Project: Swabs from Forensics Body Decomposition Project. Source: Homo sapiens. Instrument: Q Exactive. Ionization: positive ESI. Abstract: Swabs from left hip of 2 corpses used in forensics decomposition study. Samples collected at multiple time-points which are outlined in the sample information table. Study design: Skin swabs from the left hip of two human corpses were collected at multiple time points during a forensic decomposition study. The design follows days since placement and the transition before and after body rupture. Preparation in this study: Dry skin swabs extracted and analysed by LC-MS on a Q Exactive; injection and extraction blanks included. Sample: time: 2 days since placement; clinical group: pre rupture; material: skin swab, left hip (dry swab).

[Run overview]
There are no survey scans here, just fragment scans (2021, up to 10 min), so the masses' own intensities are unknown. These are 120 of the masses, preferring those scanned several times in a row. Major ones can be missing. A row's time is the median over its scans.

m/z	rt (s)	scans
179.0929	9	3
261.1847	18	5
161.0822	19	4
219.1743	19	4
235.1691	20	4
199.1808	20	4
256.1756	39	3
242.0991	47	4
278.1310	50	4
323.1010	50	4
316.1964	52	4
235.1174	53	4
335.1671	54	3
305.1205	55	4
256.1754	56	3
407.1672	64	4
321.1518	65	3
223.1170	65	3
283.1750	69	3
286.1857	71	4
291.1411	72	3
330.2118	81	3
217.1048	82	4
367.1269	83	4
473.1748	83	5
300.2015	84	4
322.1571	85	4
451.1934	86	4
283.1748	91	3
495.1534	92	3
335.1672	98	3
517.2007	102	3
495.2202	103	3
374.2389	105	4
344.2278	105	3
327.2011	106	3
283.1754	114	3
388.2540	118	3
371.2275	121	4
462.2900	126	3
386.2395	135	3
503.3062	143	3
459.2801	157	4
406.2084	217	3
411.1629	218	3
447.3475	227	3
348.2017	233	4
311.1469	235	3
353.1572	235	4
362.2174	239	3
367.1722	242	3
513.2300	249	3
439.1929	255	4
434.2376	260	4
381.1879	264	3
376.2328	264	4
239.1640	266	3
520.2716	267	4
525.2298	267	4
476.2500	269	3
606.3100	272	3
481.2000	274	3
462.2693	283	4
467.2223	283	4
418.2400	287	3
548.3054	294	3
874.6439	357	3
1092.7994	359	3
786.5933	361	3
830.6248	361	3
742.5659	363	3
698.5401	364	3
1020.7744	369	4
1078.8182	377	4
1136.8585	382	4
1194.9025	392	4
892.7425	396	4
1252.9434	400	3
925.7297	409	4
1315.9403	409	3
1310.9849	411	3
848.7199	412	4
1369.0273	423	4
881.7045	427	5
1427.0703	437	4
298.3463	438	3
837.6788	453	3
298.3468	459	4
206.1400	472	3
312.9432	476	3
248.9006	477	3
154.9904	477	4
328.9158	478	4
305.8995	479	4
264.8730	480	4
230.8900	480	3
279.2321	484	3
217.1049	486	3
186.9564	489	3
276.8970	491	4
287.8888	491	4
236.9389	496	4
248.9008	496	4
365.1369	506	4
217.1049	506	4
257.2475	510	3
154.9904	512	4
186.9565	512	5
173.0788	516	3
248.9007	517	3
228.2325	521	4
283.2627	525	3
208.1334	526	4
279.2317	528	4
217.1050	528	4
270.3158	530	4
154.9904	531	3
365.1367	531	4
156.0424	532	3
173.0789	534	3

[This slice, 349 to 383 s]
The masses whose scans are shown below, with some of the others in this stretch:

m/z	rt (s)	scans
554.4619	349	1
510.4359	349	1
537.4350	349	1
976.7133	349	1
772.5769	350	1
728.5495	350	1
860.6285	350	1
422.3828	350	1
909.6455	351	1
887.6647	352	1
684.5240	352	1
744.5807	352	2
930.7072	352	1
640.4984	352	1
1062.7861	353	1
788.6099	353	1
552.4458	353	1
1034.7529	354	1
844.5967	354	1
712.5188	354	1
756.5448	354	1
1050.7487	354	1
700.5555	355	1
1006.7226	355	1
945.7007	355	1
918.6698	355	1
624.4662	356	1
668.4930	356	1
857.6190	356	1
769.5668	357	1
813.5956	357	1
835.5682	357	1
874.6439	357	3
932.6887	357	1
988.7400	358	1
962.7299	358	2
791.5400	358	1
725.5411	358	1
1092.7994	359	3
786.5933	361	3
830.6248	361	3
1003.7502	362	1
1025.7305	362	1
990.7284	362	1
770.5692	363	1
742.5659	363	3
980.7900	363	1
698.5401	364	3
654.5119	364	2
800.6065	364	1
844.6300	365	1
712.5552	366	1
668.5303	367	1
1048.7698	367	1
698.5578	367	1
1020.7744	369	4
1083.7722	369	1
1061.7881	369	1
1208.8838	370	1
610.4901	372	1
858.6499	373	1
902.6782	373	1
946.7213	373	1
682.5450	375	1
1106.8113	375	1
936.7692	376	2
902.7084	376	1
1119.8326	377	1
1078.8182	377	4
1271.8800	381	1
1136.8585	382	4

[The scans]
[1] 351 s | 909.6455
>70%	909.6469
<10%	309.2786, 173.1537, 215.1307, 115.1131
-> Ion C46H94NaO15+, likely [M+Na]+ of C46H94O15; structure open. This ion alone may not settle the call.
Annotated peaks: 115.1131 C7H15O+; 173.1537 C10H21O2+; 909.6469 C46H94NaO15+ (precursor)

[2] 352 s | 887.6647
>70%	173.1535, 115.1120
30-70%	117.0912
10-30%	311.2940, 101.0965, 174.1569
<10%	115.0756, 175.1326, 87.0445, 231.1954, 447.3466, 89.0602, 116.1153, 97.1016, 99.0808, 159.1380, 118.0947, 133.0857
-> Elutes with scan 1, and together they fit one molecule, C46H94O15, as [M+Na]+ there and [M+H]+ here. The ion is then C46H95O15+.
Annotated peaks: 87.0445 C4H7O2+; 89.0602 C4H9O2+; 97.1016 C7H13+; 101.0965 C6H13O+; 115.0756 C6H11O2+; 115.1120 C7H15O+; 117.0912 C6H13O2+; 173.1535 C10H21O2+; 175.1326 C9H19O3+; 231.1954 C13H27O3+; 311.2940 C20H39O2+; 447.3466 C28H47O4+
Candidates for C46H94O15 [M+H]+, with the chance of each: CCCCOCC(C)OCC(C)OCC(C)OCC(C)OCC(C)OCC(C)OCC(C)OCC(C)OCC(C)OCC(C)OCC(C)OCC(C)OCC(C)OCC(C)O 18%; CCCCOC(C)COC(C)COC(C)COC(C)COC(C)COC(C)COC(C)COC(C)COC(C)COC(C)COC(C)COC(C)COC(C)COC(C)CO 12%; something else 70%

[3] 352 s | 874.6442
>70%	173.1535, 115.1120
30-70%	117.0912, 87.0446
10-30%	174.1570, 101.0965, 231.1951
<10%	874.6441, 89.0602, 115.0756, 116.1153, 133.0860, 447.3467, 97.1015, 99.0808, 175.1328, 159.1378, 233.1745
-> Ion C44H92NO15+, likely [M+NH4]+ of C44H88O15; structure open. A better scan would help confirm this.
Annotated peaks: 87.0446 C4H7O2+; 89.0602 C4H9O2+; 97.1015 C7H13+; 99.0808 C6H11O+; 101.0965 C6H13O+; 115.0756 C6H11O2+; 115.1120 C7H15O+; 117.0912 C6H13O2+; 173.1535 C10H21O2+; 175.1328 C9H19O3+; 231.1951 C13H27O3+; 447.3467 C28H47O4+; 874.6441 C44H92NO15+ (precursor)
Candidates for C44H88O15 [M+NH4]+, with the chance of each: CCCCCCCCCCCCCCCCCC(=O)OCCOCCOCCOCCOCCOCCOCCOCCOCCOCCOCCOCCOCCO (in silico) 16%; something else 84%

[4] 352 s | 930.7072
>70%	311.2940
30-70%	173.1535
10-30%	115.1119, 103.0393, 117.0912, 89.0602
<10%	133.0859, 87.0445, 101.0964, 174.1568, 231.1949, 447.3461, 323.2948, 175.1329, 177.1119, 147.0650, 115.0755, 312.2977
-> Small ions: 103.0393 C4H7O3+, 89.0602 C4H9O2+, 87.0445 C4H7O2+.

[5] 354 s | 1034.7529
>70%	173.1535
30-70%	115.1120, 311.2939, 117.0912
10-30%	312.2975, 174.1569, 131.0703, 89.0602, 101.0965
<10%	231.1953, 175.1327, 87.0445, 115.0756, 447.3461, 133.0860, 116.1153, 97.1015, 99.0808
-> Small ions: 89.0602 C4H9O2+, 87.0445 C4H7O2+.

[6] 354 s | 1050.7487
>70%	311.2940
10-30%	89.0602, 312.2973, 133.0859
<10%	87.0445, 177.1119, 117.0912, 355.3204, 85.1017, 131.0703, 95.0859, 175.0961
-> Ion C52H108NO19+, likely [M+NH4]+ of C52H104O19; structure open.
Annotated peaks: 87.0445 C4H7O2+; 89.0602 C4H9O2+; 311.2940 C20H39O2+
Candidates for C52H104O19 [M+NH4]+, with the chance of each: CCCCCCCCCCCCCCCCCC(=O)OCCOCCOCCOCCOCCOCCOCCOCCOCCOCCOCCOCCOCCOCCOCCOCCOCCO (in silico) 19%; something else 81%

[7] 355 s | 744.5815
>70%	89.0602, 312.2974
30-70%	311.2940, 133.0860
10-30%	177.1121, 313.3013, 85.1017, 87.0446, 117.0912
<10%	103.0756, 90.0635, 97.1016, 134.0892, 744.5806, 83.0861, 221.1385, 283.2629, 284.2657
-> Ion formula probably C38H82NO12+.
Annotated peaks: 83.0861 C6H11+; 85.1017 C6H13+; 87.0446 C4H7O2+; 89.0602 C4H9O2+; 97.1016 C7H13+; 103.0756 C5H11O2+; 117.0912 C6H13O2+; 221.1385 C10H21O5+; 283.2629 C18H35O2+; 311.2940 C20H39O2+; 744.5806 C38H82NO12+ (precursor)
Candidates for C38H78O12 [M+NH4]+, with the chance of each: CCCCCCCCCCCCCCCCOCCOCCOCCOCCOCCOCCOCCOCCOCCOCCOCCO 41%; something else 59%

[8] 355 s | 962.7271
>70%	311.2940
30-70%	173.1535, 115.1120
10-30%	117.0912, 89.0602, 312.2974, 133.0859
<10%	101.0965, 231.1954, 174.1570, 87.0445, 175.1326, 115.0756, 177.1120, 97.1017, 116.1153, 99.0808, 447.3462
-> Small ions: 89.0602 C4H9O2+, 87.0445 C4H7O2+. Commonly read as 89.0602 (polyethylene glycol unit), though other structures fit.

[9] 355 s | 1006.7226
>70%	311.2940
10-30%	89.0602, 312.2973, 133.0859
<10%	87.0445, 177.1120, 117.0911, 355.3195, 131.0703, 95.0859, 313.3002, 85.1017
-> Ion C50H104NO18+, likely [M+NH4]+ of C50H100O18; structure open.
Annotated peaks: 87.0445 C4H7O2+; 89.0602 C4H9O2+; 311.2940 C20H39O2+
Candidates for C50H100O18 [M+NH4]+, with the chance of each: CCCCCCCCCCCCCCCCCC(=O)OCCOCCOCCOCCOCCOCCOCCOCCOCCOCCOCCOCCOCCOCCOCCOCCO (in silico) 21%; something else 79%

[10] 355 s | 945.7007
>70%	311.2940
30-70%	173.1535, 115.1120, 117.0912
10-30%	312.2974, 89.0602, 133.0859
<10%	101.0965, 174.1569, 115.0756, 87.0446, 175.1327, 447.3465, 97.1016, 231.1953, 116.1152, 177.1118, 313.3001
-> Small ions: 89.0602 C4H9O2+, 87.0446 C4H7O2+. Commonly read as 89.0602 (polyethylene glycol unit), though other structures fit.

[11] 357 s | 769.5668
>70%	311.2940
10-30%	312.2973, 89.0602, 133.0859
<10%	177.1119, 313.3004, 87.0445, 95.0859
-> Tentatively CCCCCCCCCCCCCCCCCC(=O)OCCOCCOCCOCCOCCOCCOCCOCCOCCOCCOCCO or a related isomer (C40H80O13, [M+H]+).
Annotated peaks: 89.0602 C4H9O2+; 311.2940 C20H39O2+

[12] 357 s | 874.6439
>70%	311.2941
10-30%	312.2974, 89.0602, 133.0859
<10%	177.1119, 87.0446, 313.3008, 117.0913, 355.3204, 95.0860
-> Ion C44H92NO15+, likely [M+NH4]+ of C44H88O15; structure open.
Annotated peaks: 89.0602 C4H9O2+; 311.2941 C20H39O2+
Candidates for C44H88O15 [M+NH4]+, with the chance of each: CCCCCCCCCCCCCCCCCC(=O)OCCOCCOCCOCCOCCOCCOCCOCCOCCOCCOCCOCCOCCO (in silico) 22%; something else 78%

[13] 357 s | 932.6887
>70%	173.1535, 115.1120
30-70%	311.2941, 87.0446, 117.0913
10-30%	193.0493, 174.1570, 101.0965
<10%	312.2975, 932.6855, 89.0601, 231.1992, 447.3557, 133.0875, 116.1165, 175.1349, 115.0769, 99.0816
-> Small ions: 99.0816 C6H11O+, 89.0601 C4H9O2+, 87.0446 C4H7O2+.

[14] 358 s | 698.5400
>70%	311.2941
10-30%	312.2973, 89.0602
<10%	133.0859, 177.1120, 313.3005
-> Likely CCCCCCCCCCCCCCCCCC(=O)OCCOCCOCCOCCOCCOCCOCCOCCOCCO or a close isomer (C36H72O11, [M+NH4]+).
Annotated peaks: 89.0602 C4H9O2+; 311.2941 C20H39O2+

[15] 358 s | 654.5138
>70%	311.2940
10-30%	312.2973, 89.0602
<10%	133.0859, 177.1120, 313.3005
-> Likely CCCCCCCCCCCCCCCCCC(=O)OCCOCCOCCOCCOCCOCCOCCOCCO or a close isomer (C34H68O10, [M+NH4]+).
Annotated peaks: 311.2940 C20H39O2+

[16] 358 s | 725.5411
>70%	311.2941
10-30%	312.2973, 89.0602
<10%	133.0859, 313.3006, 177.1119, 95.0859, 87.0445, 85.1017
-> Tentatively CCCCCCCCCCCCCCCCCC(=O)OCCOCCOCCOCCOCCOCCOCCOCCOCCOCCO or a related isomer (C38H76O12, [M+H]+).
Annotated peaks: 89.0602 C4H9O2+; 311.2941 C20H39O2+

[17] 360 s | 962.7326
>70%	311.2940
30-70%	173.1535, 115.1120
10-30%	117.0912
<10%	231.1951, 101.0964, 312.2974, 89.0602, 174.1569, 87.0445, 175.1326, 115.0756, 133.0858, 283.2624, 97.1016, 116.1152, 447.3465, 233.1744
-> Ion formula probably C49H104NO16+.
Annotated peaks: 87.0445 C4H7O2+; 89.0602 C4H9O2+; 101.0964 C6H13O+; 115.1120 C7H15O+; 117.0912 C6H13O2+; 173.1535 C10H21O2+; 175.1326 C9H19O3+; 231.1951 C13H27O3+; 311.2940 C20H39O2+
Candidates for C49H100O16 [M+NH4]+, with the chance of each: CCCCOCC(C)OCC(C)OCC(C)OCC(C)OCC(C)OCC(C)OCC(C)OCC(C)OCC(C)OCC(C)OCC(C)OCC(C)OCC(C)OCC(C)OCC(C)O (in silico) 13%; something else 87%

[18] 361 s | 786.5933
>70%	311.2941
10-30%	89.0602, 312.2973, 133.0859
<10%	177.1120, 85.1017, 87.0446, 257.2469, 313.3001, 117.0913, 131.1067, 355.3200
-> Comes out with scan 11, and together they fit one molecule, C40H80O13, as [M+H]+ there and [M+NH4]+ here. Tentatively CCCCCCCCCCCCCCCCCC(=O)OCCOCCOCCOCCOCCOCCOCCOCCOCCOCCOCCO or a related isomer (C40H80O13, [M+NH4]+).
Annotated peaks: 89.0602 C4H9O2+; 311.2941 C20H39O2+

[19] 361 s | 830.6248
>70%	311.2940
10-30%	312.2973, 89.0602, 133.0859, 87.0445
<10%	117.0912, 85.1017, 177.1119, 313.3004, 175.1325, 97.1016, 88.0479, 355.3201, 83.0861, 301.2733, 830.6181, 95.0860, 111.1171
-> Likely CCCCCCCCCCCCCCCCCC(=O)OCCOCCOCCOCCOCCOCCOCCOCCOCCOCCOCCOCCO or a close isomer (C42H84O14, [M+NH4]+).
Annotated peaks: 85.1017 C6H13+; 87.0445 C4H7O2+; 89.0602 C4H9O2+; 117.0912 C6H13O2+; 311.2940 C20H39O2+; 830.6181 C42H88NO14+ (precursor)

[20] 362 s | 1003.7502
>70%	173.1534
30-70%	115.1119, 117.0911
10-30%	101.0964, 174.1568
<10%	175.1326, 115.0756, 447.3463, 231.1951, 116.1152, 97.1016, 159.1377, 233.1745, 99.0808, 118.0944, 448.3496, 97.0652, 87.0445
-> Ion formula probably C52H107O17+. This ion alone may not settle the call.
Annotated peaks: 97.1016 C7H13+; 101.0964 C6H13O+; 115.0756 C6H11O2+; 115.1119 C7H15O+; 117.0911 C6H13O2+; 173.1534 C10H21O2+; 175.1326 C9H19O3+; 231.1951 C13H27O3+; 447.3463 C28H47O4+

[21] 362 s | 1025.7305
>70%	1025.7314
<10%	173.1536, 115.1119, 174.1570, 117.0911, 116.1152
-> Ion C52H106NaO17+, likely [M+Na]+ of C52H106O17; structure open. This ion alone may not settle the call.
Annotated peaks: 115.1119 C7H15O+; 117.0911 C6H13O2+; 173.1536 C10H21O2+; 1025.7314 C52H106NaO17+ (precursor)

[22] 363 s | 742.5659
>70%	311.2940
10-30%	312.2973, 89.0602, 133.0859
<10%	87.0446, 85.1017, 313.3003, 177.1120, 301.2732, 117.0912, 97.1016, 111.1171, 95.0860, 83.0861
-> Elutes with scan 16, and together they fit one molecule, C38H76O12, as [M+H]+ there and [M+NH4]+ here. Tentatively CCCCCCCCCCCCCCCCCC(=O)OCCOCCOCCOCCOCCOCCOCCOCCOCCOCCO or a related isomer (C38H76O12, [M+NH4]+).
Annotated peaks: 85.1017 C6H13+; 87.0446 C4H7O2+; 89.0602 C4H9O2+; 311.2940 C20H39O2+

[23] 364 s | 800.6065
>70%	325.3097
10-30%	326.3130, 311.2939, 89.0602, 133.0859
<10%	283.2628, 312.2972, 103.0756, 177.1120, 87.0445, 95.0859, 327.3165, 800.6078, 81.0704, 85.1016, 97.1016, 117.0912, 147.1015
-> Ion C41H86NO13+, likely [M+NH4]+ of C41H82O13; structure open.
Annotated peaks: 89.0602 C4H9O2+; 283.2628 C18H35O2+; 311.2939 C20H39O2+; 325.3097 C21H41O2+; 800.6078 C41H86NO13+ (precursor)

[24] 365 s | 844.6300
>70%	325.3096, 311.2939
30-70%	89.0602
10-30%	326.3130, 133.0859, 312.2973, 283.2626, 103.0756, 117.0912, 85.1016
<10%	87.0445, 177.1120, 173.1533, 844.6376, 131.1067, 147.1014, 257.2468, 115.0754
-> Ion C43H90NO14+, likely [M+NH4]+ of C43H86O14; structure open.
Annotated peaks: 85.1016 C6H13+; 87.0445 C4H7O2+; 89.0602 C4H9O2+; 103.0756 C5H11O2+; 117.0912 C6H13O2+; 131.1067 C7H15O2+; 147.1014 C7H15O3+; 173.1533 C10H21O2+; 283.2626 C18H35O2+; 311.2939 C20H39O2+; 325.3096 C21H41O2+; 844.6376 C43H90NO14+ (precursor)

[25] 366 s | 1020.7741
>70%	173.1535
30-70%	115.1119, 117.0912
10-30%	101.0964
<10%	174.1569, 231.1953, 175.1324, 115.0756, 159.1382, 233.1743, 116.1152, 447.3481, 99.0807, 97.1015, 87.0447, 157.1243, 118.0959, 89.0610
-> Ion formula probably C52H110NO17+.
Annotated peaks: 101.0964 C6H13O+; 115.0756 C6H11O2+; 115.1119 C7H15O+; 117.0912 C6H13O2+; 159.1382 C9H19O2+; 173.1535 C10H21O2+; 175.1324 C9H19O3+; 231.1953 C13H27O3+; 233.1743 C12H25O4+
Candidates for C52H106O17 [M+NH4]+, with the chance of each: CCCCOCC(C)OCC(C)OCC(C)OCC(C)OCC(C)OCC(C)OCC(C)OCC(C)OCC(C)OCC(C)OCC(C)OCC(C)OCC(C)OCC(C)OCC(C)OCC(C)O 48%; something else 52%

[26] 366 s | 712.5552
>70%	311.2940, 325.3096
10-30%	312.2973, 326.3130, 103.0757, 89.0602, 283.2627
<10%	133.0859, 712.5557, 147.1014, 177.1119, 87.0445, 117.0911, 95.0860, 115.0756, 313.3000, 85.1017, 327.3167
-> Ion C37H78NO11+, likely [M+NH4]+ of C37H74O11; structure open.
Annotated peaks: 103.0757 C5H11O2+; 147.1014 C7H15O3+; 283.2627 C18H35O2+; 311.2940 C20H39O2+; 325.3096 C21H41O2+; 712.5557 C37H78NO11+ (precursor)
Candidates for C37H74O11 [M+NH4]+, with the chance of each: CCCCCCCCCCCCCCCCCC(=O)OCCOCCOCCOCCOCCOCCOCCOCCOCCOC 24%; CCCCCCCCCCCCCCCCCCC(=O)OCCOCCOCCOCCOCCOCCOCCOCCOCCO 5%; something else 71%

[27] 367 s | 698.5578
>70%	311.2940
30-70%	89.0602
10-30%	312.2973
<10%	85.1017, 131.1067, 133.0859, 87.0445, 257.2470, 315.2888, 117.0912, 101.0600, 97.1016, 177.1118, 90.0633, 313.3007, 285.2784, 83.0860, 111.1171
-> Candidate ion formulas, none certain: C40H76NO8+, score 0.54. If right, neutral C40H75NO8, [M+H]+. If C40H76NO8+: peaks explained: 315.2888 C19H39O3+, 311.2940 C20H39O2+, 257.2470 C16H33O2+, 131.1067 C7H15O2+, 87.0445 C4H7O2+, 85.1017 C6H13+.

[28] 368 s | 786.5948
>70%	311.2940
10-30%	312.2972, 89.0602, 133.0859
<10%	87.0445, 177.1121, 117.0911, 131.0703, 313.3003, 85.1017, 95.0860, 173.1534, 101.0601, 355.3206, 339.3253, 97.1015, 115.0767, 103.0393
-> Appears at about the same time as scan 11, and the two masses fit one molecule, C40H80O13, as [M+H]+ there and [M+NH4]+ here. Tentatively CCCCCCCCCCCCCCCCCC(=O)OCCOCCOCCOCCOCCOCCOCCOCCOCCOCCOCCO or a related isomer (C40H80O13, [M+NH4]+). Likely class: Fatty Acyls.
Annotated peaks: 87.0445 C4H7O2+; 89.0602 C4H9O2+; 311.2940 C20H39O2+

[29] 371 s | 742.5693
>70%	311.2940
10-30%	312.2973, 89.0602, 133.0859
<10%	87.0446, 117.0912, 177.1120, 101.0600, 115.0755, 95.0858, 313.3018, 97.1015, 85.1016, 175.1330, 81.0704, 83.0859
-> This mass peaks at the same time as that of scan 16, and together they fit one molecule, C38H76O12, as [M+H]+ there and [M+NH4]+ here. Tentatively CCCCCCCCCCCCCCCCCC(=O)OCCOCCOCCOCCOCCOCCOCCOCCOCCOCCO or a related isomer (C38H76O12, [M+NH4]+).
Annotated peaks: 87.0446 C4H7O2+; 89.0602 C4H9O2+; 311.2940 C20H39O2+

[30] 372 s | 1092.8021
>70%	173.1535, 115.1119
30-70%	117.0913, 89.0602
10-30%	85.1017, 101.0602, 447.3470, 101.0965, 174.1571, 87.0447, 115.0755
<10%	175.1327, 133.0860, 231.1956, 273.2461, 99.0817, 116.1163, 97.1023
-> Small ions: 99.0817 C6H11O+, 97.1023 C7H13+, 89.0602 C4H9O2+, 87.0447 C4H7O2+, 85.1017 C6H13+. Commonly read as 89.0602 (polyethylene glycol unit), though other structures fit.

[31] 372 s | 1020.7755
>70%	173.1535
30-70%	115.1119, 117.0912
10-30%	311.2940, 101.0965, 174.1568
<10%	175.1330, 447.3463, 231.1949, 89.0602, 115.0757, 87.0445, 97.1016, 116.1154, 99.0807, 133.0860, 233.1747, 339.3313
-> Ion formula probably C52H110NO17+.
Annotated peaks: 87.0445 C4H7O2+; 89.0602 C4H9O2+; 97.1016 C7H13+; 99.0807 C6H11O+; 101.0965 C6H13O+; 115.0757 C6H11O2+; 115.1119 C7H15O+; 117.0912 C6H13O2+; 173.1535 C10H21O2+; 175.1330 C9H19O3+; 231.1949 C13H27O3+; 311.2940 C20H39O2+; 447.3463 C28H47O4+
Candidates for C52H106O17 [M+NH4]+, with the chance of each: CCCCOCC(C)OCC(C)OCC(C)OCC(C)OCC(C)OCC(C)OCC(C)OCC(C)OCC(C)OCC(C)OCC(C)OCC(C)OCC(C)OCC(C)OCC(C)OCC(C)O 48%; something else 52%

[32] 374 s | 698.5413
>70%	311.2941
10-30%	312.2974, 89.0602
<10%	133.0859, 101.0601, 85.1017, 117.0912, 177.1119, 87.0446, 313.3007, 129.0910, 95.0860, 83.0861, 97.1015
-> Likely CCCCCCCCCCCCCCCCCC(=O)OCCOCCOCCOCCOCCOCCOCCOCCOCCO or a close isomer (C36H72O11, [M+NH4]+). Likely class: Fatty Acyls.
Annotated peaks: 89.0602 C4H9O2+; 101.0601 C5H9O2+; 311.2941 C20H39O2+

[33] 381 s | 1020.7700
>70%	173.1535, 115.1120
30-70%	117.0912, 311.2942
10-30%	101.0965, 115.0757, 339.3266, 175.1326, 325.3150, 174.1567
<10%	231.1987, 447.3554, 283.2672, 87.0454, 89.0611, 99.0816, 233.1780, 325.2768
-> Ion formula probably C52H110NO17+.
Annotated peaks: 99.0816 C6H11O+; 101.0965 C6H13O+; 115.0757 C6H11O2+; 115.1120 C7H15O+; 117.0912 C6H13O2+; 173.1535 C10H21O2+; 175.1326 C9H19O3+; 311.2942 C20H39O2+; 339.3266 C22H43O2+
Candidates for C52H106O17 [M+NH4]+, with the chance of each: CCCCOCC(C)OCC(C)OCC(C)OCC(C)OCC(C)OCC(C)OCC(C)OCC(C)OCC(C)OCC(C)OCC(C)OCC(C)OCC(C)OCC(C)OCC(C)OCC(C)O 48%; something else 52%

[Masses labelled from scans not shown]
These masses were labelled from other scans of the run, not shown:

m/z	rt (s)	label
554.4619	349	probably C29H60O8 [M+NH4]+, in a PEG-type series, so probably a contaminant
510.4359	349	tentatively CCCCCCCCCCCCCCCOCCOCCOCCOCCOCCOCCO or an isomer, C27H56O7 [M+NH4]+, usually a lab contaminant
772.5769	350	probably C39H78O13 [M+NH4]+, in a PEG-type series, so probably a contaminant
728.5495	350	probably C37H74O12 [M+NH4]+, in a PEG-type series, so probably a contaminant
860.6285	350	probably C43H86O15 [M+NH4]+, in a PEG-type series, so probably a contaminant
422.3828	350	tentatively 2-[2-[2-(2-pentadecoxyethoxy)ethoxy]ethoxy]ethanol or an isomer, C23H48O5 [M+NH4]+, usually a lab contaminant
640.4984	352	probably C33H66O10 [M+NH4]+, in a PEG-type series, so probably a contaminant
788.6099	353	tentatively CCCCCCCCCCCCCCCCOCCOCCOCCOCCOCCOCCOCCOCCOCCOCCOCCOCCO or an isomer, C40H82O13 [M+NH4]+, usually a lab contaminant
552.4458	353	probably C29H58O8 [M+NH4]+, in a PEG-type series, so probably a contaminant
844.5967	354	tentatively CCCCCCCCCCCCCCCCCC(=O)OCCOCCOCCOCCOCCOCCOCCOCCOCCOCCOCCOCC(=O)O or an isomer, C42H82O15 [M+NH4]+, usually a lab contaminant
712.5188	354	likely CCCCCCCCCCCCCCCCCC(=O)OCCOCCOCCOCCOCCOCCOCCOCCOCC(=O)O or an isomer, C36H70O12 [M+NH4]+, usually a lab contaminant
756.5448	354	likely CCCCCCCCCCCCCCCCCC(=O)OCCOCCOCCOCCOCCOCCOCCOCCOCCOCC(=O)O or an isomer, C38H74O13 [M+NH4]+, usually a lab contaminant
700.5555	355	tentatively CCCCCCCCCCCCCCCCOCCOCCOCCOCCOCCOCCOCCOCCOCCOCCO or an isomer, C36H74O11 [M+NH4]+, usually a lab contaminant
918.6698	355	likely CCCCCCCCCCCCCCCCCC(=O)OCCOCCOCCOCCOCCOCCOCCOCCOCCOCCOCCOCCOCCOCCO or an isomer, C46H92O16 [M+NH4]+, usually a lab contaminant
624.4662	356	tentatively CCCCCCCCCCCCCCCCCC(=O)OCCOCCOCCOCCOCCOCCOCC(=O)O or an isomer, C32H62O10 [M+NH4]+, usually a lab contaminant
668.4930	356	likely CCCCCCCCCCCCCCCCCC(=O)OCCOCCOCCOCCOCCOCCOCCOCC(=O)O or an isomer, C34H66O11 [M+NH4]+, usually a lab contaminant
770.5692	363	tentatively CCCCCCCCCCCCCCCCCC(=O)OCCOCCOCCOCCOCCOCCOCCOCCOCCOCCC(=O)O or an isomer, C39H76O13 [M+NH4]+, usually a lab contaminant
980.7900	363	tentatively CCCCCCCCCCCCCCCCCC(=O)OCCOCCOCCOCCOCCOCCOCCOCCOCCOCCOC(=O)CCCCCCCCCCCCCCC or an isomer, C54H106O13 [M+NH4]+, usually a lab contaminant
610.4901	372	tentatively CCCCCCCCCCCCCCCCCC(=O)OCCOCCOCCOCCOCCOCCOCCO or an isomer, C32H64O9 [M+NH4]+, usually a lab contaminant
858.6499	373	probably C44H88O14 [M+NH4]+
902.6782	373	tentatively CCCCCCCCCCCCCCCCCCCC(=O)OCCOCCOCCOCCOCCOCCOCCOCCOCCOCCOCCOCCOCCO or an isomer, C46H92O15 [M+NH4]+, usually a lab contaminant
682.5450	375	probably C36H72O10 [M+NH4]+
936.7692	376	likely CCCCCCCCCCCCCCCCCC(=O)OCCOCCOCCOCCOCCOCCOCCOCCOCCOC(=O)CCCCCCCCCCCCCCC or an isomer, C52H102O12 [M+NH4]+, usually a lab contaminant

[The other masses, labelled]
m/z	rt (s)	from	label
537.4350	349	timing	probably [M+H]+ of the molecule that gives 554.4619 (C29H60O8), in a PEG-type series, so probably a contaminant
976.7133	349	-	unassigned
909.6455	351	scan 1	probably C46H94O15 [M+Na]+
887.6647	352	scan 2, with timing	probably [M+H]+ of the molecule that gives 909.6455 (C46H94O15)
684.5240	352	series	probably an ethoxylated polymer, one of a series 44.026 Da apart in neutral mass
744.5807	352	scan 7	tentatively C38H82NO12+
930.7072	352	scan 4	unassigned
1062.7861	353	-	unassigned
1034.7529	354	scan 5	unassigned
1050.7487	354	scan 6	probably C52H104O19 [M+NH4]+
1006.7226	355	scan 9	probably C50H100O18 [M+NH4]+
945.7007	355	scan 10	unassigned
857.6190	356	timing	probably [M+H]+ of the molecule that gives 874.6439 (C44H88O15)
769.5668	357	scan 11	tentatively CCCCCCCCCCCCCCCCCC(=O)OCCOCCOCCOCCOCCOCCOCCOCCOCCOCCOCCO or an isomer, C40H80O13 [M+H]+, usually a lab contaminant
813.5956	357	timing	probably [M+H]+ of the molecule that gives 830.6248 (C42H84O14), usually a lab contaminant
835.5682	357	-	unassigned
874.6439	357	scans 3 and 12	probably C44H88O15 [M+NH4]+
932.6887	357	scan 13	unassigned
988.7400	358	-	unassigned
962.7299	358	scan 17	tentatively C49H104NO16+
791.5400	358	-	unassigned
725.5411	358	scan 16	tentatively CCCCCCCCCCCCCCCCCC(=O)OCCOCCOCCOCCOCCOCCOCCOCCOCCOCCO or an isomer, C38H76O12 [M+H]+, usually a lab contaminant
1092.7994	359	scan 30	unassigned
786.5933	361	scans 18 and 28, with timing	probably [M+NH4]+ of the molecule that gives 769.5668 (C40H80O13), usually a lab contaminant
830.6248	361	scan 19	likely CCCCCCCCCCCCCCCCCC(=O)OCCOCCOCCOCCOCCOCCOCCOCCOCCOCCOCCOCCO or an isomer, C42H84O14 [M+NH4]+, usually a lab contaminant
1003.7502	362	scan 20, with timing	probably [M+H]+ of the molecule that gives 1025.7305 (C52H106O17)
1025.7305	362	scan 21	probably C52H106O17 [M+Na]+
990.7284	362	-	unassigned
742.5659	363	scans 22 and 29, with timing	probably [M+NH4]+ of the molecule that gives 725.5411 (C38H76O12), usually a lab contaminant
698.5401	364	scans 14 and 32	likely CCCCCCCCCCCCCCCCCC(=O)OCCOCCOCCOCCOCCOCCOCCOCCOCCO or an isomer, C36H72O11 [M+NH4]+, usually a lab contaminant
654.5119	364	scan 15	likely CCCCCCCCCCCCCCCCCC(=O)OCCOCCOCCOCCOCCOCCOCCOCCO or an isomer, C34H68O10 [M+NH4]+, usually a lab contaminant
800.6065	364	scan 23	probably C41H82O13 [M+NH4]+
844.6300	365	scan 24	probably C43H86O14 [M+NH4]+
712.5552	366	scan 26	probably C37H74O11 [M+NH4]+
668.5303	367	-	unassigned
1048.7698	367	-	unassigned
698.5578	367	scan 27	unassigned
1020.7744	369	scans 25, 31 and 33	tentatively C52H110NO17+
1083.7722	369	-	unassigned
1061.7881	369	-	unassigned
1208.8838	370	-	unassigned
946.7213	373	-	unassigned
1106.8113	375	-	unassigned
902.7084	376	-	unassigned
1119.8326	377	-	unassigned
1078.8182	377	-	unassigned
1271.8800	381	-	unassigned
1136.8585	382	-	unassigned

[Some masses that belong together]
- At 349 s, 2 masses probably come from one molecule, C29H60O8, in a PEG-type series, so probably a contaminant: 554.4619 [M+NH4]+ and 537.4350 [M+H]+.
- At 351 s, 2 masses probably come from one molecule, C46H94O15: 909.6455 [M+Na]+ and 887.6647 [M+H]+.
- At 357 s, 2 masses probably come from one molecule, tentatively CCCCCCCCCCCCCCCCCC(=O)OCCOCCOCCOCCOCCOCCOCCOCCOCCOCCOCCO or an isomer (C40H80O13), usually a lab contaminant: 769.5668 [M+H]+ and 786.5933 [M+NH4]+.
- At 357 s, 2 masses probably come from one molecule, C44H88O15: 874.6439 [M+NH4]+ and 857.6190 [M+H]+.
- At 358 s, 2 masses probably come from one molecule, tentatively CCCCCCCCCCCCCCCCCC(=O)OCCOCCOCCOCCOCCOCCOCCOCCOCCOCCO or an isomer (C38H76O12), usually a lab contaminant: 725.5411 [M+H]+ and 742.5659 [M+NH4]+.
- At 361 s, 2 masses probably come from one molecule, likely CCCCCCCCCCCCCCCCCC(=O)OCCOCCOCCOCCOCCOCCOCCOCCOCCOCCOCCOCCO or an isomer (C42H84O14), usually a lab contaminant: 830.6248 [M+NH4]+ and 813.5956 [M+H]+.
- At 362 s, 2 masses probably come from one molecule, C52H106O17: 1025.7305 [M+Na]+ and 1003.7502 [M+H]+.